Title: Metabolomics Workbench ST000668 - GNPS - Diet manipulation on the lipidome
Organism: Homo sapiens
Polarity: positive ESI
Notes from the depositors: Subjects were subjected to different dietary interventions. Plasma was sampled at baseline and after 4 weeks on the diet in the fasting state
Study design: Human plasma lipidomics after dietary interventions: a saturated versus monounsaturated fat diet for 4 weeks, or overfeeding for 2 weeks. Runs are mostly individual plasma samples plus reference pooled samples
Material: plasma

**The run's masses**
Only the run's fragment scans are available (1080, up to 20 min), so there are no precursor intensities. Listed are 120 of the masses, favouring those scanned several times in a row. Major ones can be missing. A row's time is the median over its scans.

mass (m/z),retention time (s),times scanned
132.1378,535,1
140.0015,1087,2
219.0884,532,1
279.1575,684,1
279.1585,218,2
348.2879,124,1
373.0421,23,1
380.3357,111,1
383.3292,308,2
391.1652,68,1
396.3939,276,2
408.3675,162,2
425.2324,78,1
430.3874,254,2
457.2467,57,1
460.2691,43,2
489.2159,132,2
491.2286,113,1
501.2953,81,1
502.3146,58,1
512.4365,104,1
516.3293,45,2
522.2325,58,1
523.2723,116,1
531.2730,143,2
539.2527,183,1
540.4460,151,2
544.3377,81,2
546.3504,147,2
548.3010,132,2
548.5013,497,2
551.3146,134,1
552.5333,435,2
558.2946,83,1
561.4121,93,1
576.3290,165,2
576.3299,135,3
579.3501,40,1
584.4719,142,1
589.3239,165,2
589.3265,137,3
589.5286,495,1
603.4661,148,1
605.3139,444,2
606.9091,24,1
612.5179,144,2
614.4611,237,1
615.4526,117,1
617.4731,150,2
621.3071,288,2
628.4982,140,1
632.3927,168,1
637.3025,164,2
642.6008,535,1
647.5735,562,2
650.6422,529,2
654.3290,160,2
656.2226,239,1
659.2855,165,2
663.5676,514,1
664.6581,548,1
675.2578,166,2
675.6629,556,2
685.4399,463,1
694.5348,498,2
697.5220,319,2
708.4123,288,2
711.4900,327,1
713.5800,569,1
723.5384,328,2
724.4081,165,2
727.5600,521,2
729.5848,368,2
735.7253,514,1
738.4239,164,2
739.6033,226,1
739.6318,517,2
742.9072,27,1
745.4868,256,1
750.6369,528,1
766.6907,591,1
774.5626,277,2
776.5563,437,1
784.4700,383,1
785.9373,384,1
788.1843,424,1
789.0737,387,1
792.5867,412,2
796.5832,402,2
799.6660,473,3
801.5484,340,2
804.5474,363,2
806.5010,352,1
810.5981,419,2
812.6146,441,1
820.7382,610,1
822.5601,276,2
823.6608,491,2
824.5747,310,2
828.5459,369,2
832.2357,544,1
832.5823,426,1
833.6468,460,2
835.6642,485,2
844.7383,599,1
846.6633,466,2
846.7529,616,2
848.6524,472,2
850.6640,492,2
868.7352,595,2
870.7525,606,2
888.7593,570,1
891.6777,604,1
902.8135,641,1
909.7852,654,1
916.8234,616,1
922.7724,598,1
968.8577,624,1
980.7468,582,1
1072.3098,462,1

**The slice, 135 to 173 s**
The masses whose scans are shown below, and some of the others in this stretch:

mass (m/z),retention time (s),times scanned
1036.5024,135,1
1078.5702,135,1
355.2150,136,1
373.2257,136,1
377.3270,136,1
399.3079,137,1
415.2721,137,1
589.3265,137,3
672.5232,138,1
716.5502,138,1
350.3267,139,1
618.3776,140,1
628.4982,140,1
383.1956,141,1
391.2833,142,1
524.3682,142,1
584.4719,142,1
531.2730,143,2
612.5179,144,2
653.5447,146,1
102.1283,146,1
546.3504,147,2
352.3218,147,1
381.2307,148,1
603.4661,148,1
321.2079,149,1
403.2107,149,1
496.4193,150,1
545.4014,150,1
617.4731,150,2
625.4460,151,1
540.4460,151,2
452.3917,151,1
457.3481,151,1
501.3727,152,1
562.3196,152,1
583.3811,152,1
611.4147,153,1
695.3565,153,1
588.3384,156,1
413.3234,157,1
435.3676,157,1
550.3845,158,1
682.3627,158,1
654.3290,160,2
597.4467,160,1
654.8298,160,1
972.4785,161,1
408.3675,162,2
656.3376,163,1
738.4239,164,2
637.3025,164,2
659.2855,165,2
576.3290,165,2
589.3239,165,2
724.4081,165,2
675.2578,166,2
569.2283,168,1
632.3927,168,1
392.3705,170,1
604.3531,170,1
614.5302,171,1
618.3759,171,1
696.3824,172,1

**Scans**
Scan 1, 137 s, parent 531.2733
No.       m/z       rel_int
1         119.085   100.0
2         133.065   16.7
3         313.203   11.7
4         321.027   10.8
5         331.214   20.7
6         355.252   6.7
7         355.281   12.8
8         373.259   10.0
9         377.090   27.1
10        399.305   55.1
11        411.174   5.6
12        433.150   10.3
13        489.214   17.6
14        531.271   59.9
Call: Ion formula probably C33H39O6+. This ion alone may not settle the call.
Fragment ions:
  119.085 = C9H11+
  133.065 = C9H9O+
  313.203 = C17H29O5+
  399.305 = C30H39+
  531.271 = precursor

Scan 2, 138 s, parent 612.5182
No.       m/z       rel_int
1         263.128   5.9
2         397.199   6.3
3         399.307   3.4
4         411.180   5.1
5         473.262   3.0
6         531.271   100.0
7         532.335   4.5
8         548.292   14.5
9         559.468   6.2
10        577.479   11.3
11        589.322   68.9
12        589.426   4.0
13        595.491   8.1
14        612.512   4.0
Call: Ion formula probably C36H70NO6+. This scan alone may not settle the call. Much of the strong signal is not assigned to this ion.

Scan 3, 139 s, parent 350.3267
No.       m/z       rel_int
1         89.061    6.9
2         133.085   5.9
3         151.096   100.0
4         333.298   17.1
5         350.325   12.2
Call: [M+NH4]+ of C19H40O4; a weak lead is 2-[2-(2-tridecoxyethoxy)ethoxy]ethanol, CCCCCCCCCCCCCOCCOCCOCCO or something close to it. Class: Organooxygen compounds.
Fragment ions:
  151.096 = C6H15O4+
  333.298 = C19H41O4+ (NH3 lost)
  350.325 = precursor

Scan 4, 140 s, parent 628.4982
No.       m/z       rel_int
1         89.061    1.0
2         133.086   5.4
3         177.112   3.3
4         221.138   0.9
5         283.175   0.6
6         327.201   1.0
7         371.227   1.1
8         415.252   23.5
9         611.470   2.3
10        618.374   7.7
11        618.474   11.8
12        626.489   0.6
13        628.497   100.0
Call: Likely formula C32H66O10 ([M+NH4]+, ion C32H70NO10+).
Fragment ions:
  89.061 = C4H9O2+
  133.086 = C6H13O3+
  177.112 = C8H17O4+
  327.201 = C14H31O8+
  371.227 = C16H35O9+
  415.252 = C18H39O10+
  611.470 = C32H67O10+ (NH3 lost)
  628.497 = precursor
Possible structures for C32H66O10 [M+NH4]+ (probability):
  CCCCCCCCCCCCCCOCCOCCOCCOCCOCCOCCOCCOCCOCCO: 0.38
  CCCCCCCCCCCCC(C)OCCOCCOCCOCCOCCOCCOCCOCCOCCO (in silico): 0.04
  none of these: 0.58

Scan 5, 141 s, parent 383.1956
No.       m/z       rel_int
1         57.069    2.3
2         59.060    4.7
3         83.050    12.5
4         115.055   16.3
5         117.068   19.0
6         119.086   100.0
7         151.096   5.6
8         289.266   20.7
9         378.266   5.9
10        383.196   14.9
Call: By mass alone: 119.086 C9H11+, 83.050 C5H7O+.

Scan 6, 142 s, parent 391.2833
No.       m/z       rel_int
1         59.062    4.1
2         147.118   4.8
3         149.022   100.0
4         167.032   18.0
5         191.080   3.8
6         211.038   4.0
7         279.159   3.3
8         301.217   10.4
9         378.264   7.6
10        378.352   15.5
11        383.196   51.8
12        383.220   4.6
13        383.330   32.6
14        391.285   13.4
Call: Likely formula C24H38O4 ([M+H]+, ion C24H39O4+).
Fragment ions:
  149.022 = C8H5O3+
  167.032 = C8H7O4+
  301.217 = C20H29O2+ (C4H10O2 lost)
  391.285 = precursor
Possible structures for C24H38O4 [M+H]+ (probability):
  Dioctyl Phthalate, CCCCCCCCOC(=O)c1ccccc1C(=O)OCCCCCCCC: 0.05
  2-hexadecoxycarbonylbenzoic acid, CCCCCCCCCCCCCCCCOC(=O)c1ccccc1C(=O)O: 0.05
  1-O-heptyl 2-O-nonyl benzene-1,2-dicarboxylate, CCCCCCCCCOC(=O)c1ccccc1C(=O)OCCCCCCC: 0.04
  none of these: 0.86

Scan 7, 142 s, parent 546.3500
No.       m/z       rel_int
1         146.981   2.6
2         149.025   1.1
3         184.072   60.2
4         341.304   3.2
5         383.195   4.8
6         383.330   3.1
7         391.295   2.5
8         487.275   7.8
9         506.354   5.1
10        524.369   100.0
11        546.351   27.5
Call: Composition C26H54NNaO7P+; not identified further. Much of the strong signal is not assigned to this ion.

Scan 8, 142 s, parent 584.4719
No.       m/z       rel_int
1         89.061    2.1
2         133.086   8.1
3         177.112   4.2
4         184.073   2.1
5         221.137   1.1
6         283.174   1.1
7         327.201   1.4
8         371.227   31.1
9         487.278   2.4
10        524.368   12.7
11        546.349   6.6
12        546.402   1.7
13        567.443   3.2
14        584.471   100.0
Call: [M+NH4]+ of C30H62O9; a weak lead is CCCCCCCCCCCCCCOCCOCCOCCOCCOCCOCCOCCOCCO or something close to it.
Fragment ions:
  89.061 = C4H9O2+
  133.086 = C6H13O3+
  177.112 = C8H17O4+
  327.201 = C14H31O8+
  371.227 = C16H35O9+
  567.443 = C30H63O9+ (NH3 lost)
  584.471 = precursor
Possible structures for C30H62O9 [M+NH4]+ (probability):
  CCCCCCCCCCCCCCOCCOCCOCCOCCOCCOCCOCCOCCO: 0.42
  CCCCCCCCCCCCC(C)OCCOCCOCCOCCOCCOCCOCCOCCO (in silico): 0.05
  none of these: 0.53

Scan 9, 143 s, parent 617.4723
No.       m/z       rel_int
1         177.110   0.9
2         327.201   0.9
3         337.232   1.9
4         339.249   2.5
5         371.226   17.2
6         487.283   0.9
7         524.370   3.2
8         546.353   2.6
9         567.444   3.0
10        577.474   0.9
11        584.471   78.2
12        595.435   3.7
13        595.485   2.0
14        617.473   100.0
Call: Ion formula probably C36H66NaO6+. This ion alone may not settle the call.

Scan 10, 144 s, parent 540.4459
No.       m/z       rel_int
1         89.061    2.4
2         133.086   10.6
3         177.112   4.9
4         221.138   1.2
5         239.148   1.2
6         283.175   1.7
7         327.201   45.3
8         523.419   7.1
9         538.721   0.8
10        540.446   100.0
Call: Likely formula C28H58O8 ([M+NH4]+, ion C28H62NO8+).
Fragment ions:
  327.201 = C14H31O8+
  523.419 = C28H59O8+ (NH3 lost)
  540.446 = precursor
Possible structures for C28H58O8 [M+NH4]+ (probability):
  CCCCCCCCCCCCCCOCCOCCOCCOCCOCCOCCOCCO: 0.26
  CCCCCCCCCCCCC(C)OCCOCCOCCOCCOCCOCCOCCO (in silico): 0.06
  none of these: 0.68

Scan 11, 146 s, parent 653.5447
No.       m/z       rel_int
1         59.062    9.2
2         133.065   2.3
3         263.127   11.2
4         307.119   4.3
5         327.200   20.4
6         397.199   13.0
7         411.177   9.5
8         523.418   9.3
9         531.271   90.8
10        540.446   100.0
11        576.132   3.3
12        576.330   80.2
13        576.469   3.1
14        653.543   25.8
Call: Ion formula probably C38H73N2O6+. This ion alone may not settle the call. Much of the strong signal is not assigned to this ion.

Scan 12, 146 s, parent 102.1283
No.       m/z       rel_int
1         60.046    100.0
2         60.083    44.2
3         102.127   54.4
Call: Ion formula probably C6H16N+. Much of the strong signal is not assigned to this ion.

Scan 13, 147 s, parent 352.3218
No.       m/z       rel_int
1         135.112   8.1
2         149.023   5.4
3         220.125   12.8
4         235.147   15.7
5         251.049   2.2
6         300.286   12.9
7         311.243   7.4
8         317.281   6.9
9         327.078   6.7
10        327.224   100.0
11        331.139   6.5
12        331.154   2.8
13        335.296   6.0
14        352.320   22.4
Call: Ion formula probably C22H42NO2+. This scan alone may not settle the call. Much of the strong signal is not assigned to this ion.

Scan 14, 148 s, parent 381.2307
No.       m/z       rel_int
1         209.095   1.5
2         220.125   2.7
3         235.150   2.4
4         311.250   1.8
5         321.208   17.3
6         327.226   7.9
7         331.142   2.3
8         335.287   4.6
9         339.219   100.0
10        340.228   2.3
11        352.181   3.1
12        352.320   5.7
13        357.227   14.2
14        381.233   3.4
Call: Precursor loses C2H2O to 339.219, C2H4O2 to 321.208.

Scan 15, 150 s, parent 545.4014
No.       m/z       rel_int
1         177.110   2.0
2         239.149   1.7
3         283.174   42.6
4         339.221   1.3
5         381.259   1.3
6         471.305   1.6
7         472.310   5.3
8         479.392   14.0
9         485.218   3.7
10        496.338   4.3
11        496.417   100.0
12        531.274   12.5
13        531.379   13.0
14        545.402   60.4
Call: Elutes with scan 10, and the two masses fit one molecule, C28H58O8, as [M+NH4]+ there and [M+Na]+ here. The ion is then C28H58NaO8+.

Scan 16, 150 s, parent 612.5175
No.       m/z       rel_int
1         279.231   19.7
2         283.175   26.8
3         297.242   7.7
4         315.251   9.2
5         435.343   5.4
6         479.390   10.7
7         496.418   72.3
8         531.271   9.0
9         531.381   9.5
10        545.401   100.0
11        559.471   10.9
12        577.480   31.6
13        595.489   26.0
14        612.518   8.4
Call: Ion formula probably C36H70NO6+. This scan alone may not settle the call.
Fragment ions:
  279.231 = C18H31O2+
  297.242 = C18H33O3+
  315.251 = C18H35O4+
  496.418 = C33H54NO2+
  559.471 = C36H63O4+ (2 H2O + NH3 lost)
  577.480 = C36H65O5+ (H2O + NH3 lost)
  595.489 = C36H67O6+ (NH3 lost)
  612.518 = precursor

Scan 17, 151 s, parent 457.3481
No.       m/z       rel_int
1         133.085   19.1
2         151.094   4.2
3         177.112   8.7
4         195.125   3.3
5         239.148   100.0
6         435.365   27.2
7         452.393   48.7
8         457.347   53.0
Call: Likely formula C24H50O6 ([M+Na]+, ion C24H50NaO6+).
Fragment ions:
  239.148 = C10H23O6+
  457.347 = precursor
Possible structures for C24H50O6 [M+Na]+ (probability):
  CCCCCCCCCCCCCCOCCOCCOCCOCCOCCO: 0.50
  none of these: 0.50

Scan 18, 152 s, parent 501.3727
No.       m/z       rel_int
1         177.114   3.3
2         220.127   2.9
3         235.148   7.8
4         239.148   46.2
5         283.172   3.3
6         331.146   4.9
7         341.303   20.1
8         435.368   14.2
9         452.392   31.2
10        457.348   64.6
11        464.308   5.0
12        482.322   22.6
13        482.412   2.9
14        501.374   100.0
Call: Ion formula probably C26H54NaO7+. This scan alone may not settle the call.
Fragment ions:
  239.148 = C10H23O6+
  341.303 = C21H41O3+
  435.368 = C24H51O6+ (C2H3NaO lost)
  501.374 = precursor
Possible structures for C26H54O7 [M+Na]+ (probability):
  3,6,9,12,15,18-Hexaoxadotriacontan-1-ol, CCCCCCCCCCCCCCOCCOCCOCCOCCOCCOCCO: 0.36
  none of these: 0.64

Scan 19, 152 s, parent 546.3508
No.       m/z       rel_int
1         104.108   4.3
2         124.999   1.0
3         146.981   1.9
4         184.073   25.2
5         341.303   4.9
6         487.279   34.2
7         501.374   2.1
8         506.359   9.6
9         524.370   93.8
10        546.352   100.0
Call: Composition C26H54NNaO7P+; not identified further.

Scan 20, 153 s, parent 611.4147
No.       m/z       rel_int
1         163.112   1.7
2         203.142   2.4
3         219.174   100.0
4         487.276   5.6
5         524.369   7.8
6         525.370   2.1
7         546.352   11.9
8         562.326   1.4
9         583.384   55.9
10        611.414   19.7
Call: Precursor loses C2H4 to 583.384. Tentative formulas, best first: C34H59O9+ 0.24.

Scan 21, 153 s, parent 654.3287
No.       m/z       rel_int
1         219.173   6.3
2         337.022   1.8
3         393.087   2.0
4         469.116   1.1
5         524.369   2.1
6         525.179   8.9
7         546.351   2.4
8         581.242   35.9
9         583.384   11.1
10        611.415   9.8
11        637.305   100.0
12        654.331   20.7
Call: [M+NH4]+ of C33H50O8P2; best candidate, uncertain: CC(C)(C)c1ccc(OP2(=O)OCC3(CO2)COP(=O)(Oc2ccc(C(C)(C)C)cc2C(C)(C)C)OC3)c(C(C)(C)C)c1.
Fragment ions:
  219.173 = C15H23O+
  525.179 = C25H35O8P2+
  581.242 = C29H43O8P2+ (C4H11N lost)
  637.305 = C33H51O8P2+ (NH3 lost)
  654.331 = precursor
Possible structures for C33H50O8P2 [M+NH4]+ (probability):
  CC(C)(C)c1ccc(OP2(=O)OCC3(CO2)COP(=O)(Oc2ccc(C(C)(C)C)cc2C(C)(C)C)OC3)c(C(C)(C)C)c1: 0.61
  none of these: 0.39

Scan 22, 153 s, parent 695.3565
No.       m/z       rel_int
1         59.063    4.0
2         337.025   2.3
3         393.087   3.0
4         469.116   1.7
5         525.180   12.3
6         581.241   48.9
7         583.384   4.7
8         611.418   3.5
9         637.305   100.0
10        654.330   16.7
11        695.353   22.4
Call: Ion formula probably C35H57N2O8P2+. This ion alone may not settle the call.
Fragment ions:
  525.180 = C25H35O8P2+
  581.241 = C29H43O8P2+
  637.305 = C33H51O8P2+ (C2H6N2 lost)
  654.330 = C33H54NO8P2+ (C2H3N lost)
  695.353 = precursor

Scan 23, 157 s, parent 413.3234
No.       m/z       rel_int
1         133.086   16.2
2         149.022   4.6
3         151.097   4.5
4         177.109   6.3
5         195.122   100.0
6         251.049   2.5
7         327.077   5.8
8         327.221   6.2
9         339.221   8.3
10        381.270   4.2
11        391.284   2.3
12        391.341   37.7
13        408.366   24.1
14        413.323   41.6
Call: Ion formula probably C22H46NaO5+. This ion alone may not settle the call.
Fragment ions:
  151.097 = C6H15O4+
  195.122 = C8H19O5+
  413.323 = precursor

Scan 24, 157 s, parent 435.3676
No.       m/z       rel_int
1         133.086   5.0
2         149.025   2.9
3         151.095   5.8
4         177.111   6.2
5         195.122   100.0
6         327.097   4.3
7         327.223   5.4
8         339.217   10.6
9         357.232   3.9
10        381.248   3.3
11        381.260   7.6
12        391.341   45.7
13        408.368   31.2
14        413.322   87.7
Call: Likely formula C24H50O6 ([M+H]+, ion C24H51O6+). Class: Organooxygen compounds. This scan alone may not settle the call.
Fragment ions:
  151.095 = C6H15O4+
  195.122 = C8H19O5+
  391.341 = C22H47O5+ (C2H4O lost)
Possible structures for C24H50O6 [M+H]+ (probability):
  CCCCCCCCCCCCCCOCCOCCOCCOCCOCCO: 0.44
  none of these: 0.56

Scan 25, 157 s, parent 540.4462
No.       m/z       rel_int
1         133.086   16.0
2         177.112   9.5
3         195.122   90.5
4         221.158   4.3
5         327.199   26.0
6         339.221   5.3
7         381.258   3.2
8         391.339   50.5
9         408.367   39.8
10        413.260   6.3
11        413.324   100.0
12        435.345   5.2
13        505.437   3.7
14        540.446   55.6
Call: Ion formula probably C28H62NO8+.
Fragment ions:
  195.122 = C8H19O5+
  327.199 = C14H31O8+
  391.339 = C22H47O5+
  540.446 = precursor

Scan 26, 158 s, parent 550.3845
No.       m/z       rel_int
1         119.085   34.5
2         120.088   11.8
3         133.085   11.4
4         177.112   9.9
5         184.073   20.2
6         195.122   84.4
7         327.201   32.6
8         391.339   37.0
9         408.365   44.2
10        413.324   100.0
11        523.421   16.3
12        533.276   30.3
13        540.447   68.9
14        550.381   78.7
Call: Composition C28H57NO7P+; not identified further. This scan alone may not settle the call.

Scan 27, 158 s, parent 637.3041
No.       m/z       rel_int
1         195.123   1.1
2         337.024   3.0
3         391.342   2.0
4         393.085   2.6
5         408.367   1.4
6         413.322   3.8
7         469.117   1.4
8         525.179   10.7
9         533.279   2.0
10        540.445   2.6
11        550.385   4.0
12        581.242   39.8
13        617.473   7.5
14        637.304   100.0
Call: Comes out with scan 21, and together they fit one molecule, C33H50O8P2, as [M+NH4]+ there and [M+H]+ here. So this ion is probably C33H51O8P2+.
Fragment ions:
  393.085 = C15H23O8P2+
  525.179 = C25H35O8P2+
  581.242 = C29H43O8P2+ (C4H8 lost)
  637.304 = precursor

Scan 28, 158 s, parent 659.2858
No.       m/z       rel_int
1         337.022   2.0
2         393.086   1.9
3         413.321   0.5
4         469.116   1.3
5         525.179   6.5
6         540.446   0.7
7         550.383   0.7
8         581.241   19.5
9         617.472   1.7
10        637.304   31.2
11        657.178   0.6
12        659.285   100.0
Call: Elutes with scan 21, and together they fit one molecule, C33H50O8P2, as [M+NH4]+ there and [M+Na]+ here. So this ion is probably C33H50NaO8P2+.

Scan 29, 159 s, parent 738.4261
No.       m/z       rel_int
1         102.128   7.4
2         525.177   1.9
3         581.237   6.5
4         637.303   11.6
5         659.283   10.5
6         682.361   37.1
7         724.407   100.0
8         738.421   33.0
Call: Precursor loses C4H8 to 682.361. By mass alone: 102.128 C6H16N+.

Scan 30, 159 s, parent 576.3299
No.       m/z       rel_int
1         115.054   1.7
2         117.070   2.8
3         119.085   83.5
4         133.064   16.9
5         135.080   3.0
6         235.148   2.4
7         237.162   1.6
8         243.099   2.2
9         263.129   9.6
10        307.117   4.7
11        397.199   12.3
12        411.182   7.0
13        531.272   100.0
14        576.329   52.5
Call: Precursor loses C2H7N to 531.272. By mass alone: 119.085 C9H11+. Tentative formulas, best first: C35H46NO6+ 0.20.

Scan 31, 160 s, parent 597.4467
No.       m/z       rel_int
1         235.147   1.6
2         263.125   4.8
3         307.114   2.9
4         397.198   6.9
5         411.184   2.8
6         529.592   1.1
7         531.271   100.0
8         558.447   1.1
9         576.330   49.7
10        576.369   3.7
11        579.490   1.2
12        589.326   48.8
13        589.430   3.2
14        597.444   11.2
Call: Composition C36H62NaO5+; not identified further. This ion alone may not settle the call. Much of the strong signal is not assigned to this ion.

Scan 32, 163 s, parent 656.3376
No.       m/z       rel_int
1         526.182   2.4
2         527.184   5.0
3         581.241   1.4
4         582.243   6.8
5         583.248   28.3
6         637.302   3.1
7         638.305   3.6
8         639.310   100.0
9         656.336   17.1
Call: Ion formula probably C33H54NO8P2+. The selected precursor is its M+2 isotope peak.

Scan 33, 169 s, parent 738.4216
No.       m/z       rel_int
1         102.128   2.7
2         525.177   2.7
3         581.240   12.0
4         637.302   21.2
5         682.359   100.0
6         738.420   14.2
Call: Precursor loses C4H8 to 682.359. Tentative formulas, best first: C35H64NO15+ 0.11.

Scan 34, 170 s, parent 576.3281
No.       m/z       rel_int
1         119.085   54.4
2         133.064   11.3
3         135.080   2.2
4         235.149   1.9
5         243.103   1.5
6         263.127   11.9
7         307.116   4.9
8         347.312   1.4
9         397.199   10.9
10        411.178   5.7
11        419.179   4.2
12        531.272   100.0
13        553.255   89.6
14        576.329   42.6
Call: Precursor loses C2H7N to 531.272. By mass alone: 119.085 C9H11+.

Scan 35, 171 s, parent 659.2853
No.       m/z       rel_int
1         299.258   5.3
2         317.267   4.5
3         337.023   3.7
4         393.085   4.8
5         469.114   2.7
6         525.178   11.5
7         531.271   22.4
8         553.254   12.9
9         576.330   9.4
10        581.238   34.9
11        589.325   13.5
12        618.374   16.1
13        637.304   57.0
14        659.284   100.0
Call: This mass peaks at the same time as that of scan 21, and together they fit one molecule, C33H50O8P2, as [M+NH4]+ there and [M+Na]+ here. So this ion is probably C33H50NaO8P2+.

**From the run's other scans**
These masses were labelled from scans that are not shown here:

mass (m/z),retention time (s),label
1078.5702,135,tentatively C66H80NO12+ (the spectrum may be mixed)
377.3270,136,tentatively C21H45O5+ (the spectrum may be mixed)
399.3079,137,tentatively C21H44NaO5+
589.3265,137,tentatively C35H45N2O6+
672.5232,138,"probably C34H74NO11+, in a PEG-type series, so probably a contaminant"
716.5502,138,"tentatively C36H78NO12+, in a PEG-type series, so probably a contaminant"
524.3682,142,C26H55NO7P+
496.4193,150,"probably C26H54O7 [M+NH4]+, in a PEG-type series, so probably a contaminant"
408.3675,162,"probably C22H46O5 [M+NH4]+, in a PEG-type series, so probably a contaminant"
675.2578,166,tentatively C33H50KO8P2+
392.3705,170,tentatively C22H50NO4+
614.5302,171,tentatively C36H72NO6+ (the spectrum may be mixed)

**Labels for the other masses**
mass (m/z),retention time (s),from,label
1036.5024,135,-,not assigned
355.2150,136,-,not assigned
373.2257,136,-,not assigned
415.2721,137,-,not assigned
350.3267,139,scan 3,"tentatively 2-[2-(2-tridecoxyethoxy)ethoxy]ethanol or an isomer, C19H40O4 [M+NH4]+, usually a lab contaminant"
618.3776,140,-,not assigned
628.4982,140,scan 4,"probably C32H66O10 [M+NH4]+, in a PEG-type series, so probably a contaminant"
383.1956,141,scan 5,not assigned
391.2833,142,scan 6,probably C24H38O4 [M+H]+
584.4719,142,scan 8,"tentatively CCCCCCCCCCCCCCOCCOCCOCCOCCOCCOCCOCCOCCO or an isomer, C30H62O9 [M+NH4]+, usually a lab contaminant"
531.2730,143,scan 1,tentatively C33H39O6+
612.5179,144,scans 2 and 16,tentatively C36H70NO6+ (the spectrum may be mixed)
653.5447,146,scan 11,tentatively C38H73N2O6+ (the spectrum may be mixed)
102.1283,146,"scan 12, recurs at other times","tentatively C6H16N+ (the spectrum may be mixed) (perhaps background, or a peak's tail)"
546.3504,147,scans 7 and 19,probably C26H54NNaO7P+ (the spectrum may be mixed)
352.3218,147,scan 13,tentatively C22H42NO2+ (the spectrum may be mixed)
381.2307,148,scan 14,not assigned
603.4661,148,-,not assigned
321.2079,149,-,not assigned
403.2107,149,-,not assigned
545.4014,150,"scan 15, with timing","probably [M+Na]+ of the molecule that gives 540.4460 (C28H58O8), in a PEG-type series, so probably a contaminant"
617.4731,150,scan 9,tentatively C36H66NaO6+
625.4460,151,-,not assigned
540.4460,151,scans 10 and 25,"probably C28H58O8 [M+NH4]+, in a PEG-type series, so probably a contaminant"
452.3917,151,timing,probably [M+NH4]+ of the molecule that gives 457.3481 (C24H50O6)
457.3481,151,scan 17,probably C24H50O6 [M+Na]+
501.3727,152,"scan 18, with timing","probably [M+Na]+ of the molecule that gives 496.4193 (C26H54O7), in a PEG-type series, so probably a contaminant"
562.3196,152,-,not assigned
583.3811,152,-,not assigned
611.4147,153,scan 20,not assigned
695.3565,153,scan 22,tentatively C35H57N2O8P2+
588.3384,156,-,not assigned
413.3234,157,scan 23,tentatively C22H46NaO5+
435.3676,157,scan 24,probably C24H50O6 [M+H]+
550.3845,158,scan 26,probably C28H57NO7P+
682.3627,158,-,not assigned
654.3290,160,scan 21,"tentatively CC(C)(C)c1ccc(OP2(=O)OCC3(CO2)COP(=O)(Oc2ccc(C(C)(C)C)cc2C(C)(C)C)OC3)c(C(C)(C)C)c1, C33H50O8P2 [M+NH4]+, usually a lab contaminant"
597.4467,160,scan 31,probably C36H62NaO5+ (the spectrum may be mixed)
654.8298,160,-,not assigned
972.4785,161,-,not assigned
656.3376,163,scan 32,perhaps an isotope peak of C33H54NO8P2+
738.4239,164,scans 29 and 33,not assigned
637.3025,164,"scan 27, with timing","probably [M+H]+ of the molecule that gives 654.3290 (C33H50O8P2), usually a lab contaminant"
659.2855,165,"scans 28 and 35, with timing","probably [M+Na]+ of the molecule that gives 654.3290 (C33H50O8P2), usually a lab contaminant"
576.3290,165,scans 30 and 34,not assigned
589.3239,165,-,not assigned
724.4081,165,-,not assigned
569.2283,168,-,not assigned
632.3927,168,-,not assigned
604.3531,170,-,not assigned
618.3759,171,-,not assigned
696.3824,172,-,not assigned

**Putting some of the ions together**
- At 150 s, 2 masses probably come from one molecule, C26H54O7, in a PEG-type series, so probably a contaminant: 496.4193 [M+NH4]+ and 501.3727 [M+Na]+.
- At 151 s, 2 masses probably come from one molecule, C28H58O8, in a PEG-type series, so probably a contaminant: 540.4460 [M+NH4]+ and 545.4014 [M+Na]+.
- At 151 s, 2 masses probably come from one molecule, C24H50O6: 457.3481 [M+Na]+ and 452.3917 [M+NH4]+.
- At 160 s, 3 masses probably come from one molecule, tentatively CC(C)(C)c1ccc(OP2(=O)OCC3(CO2)COP(=O)(Oc2ccc(C(C)(C)C)cc2C(C)(C)C)OC3)c(C(C)(C)C)c1 (C33H50O8P2), usually a lab contaminant: 654.3290 [M+NH4]+, 637.3025 [M+H]+ and 659.2855 [M+Na]+.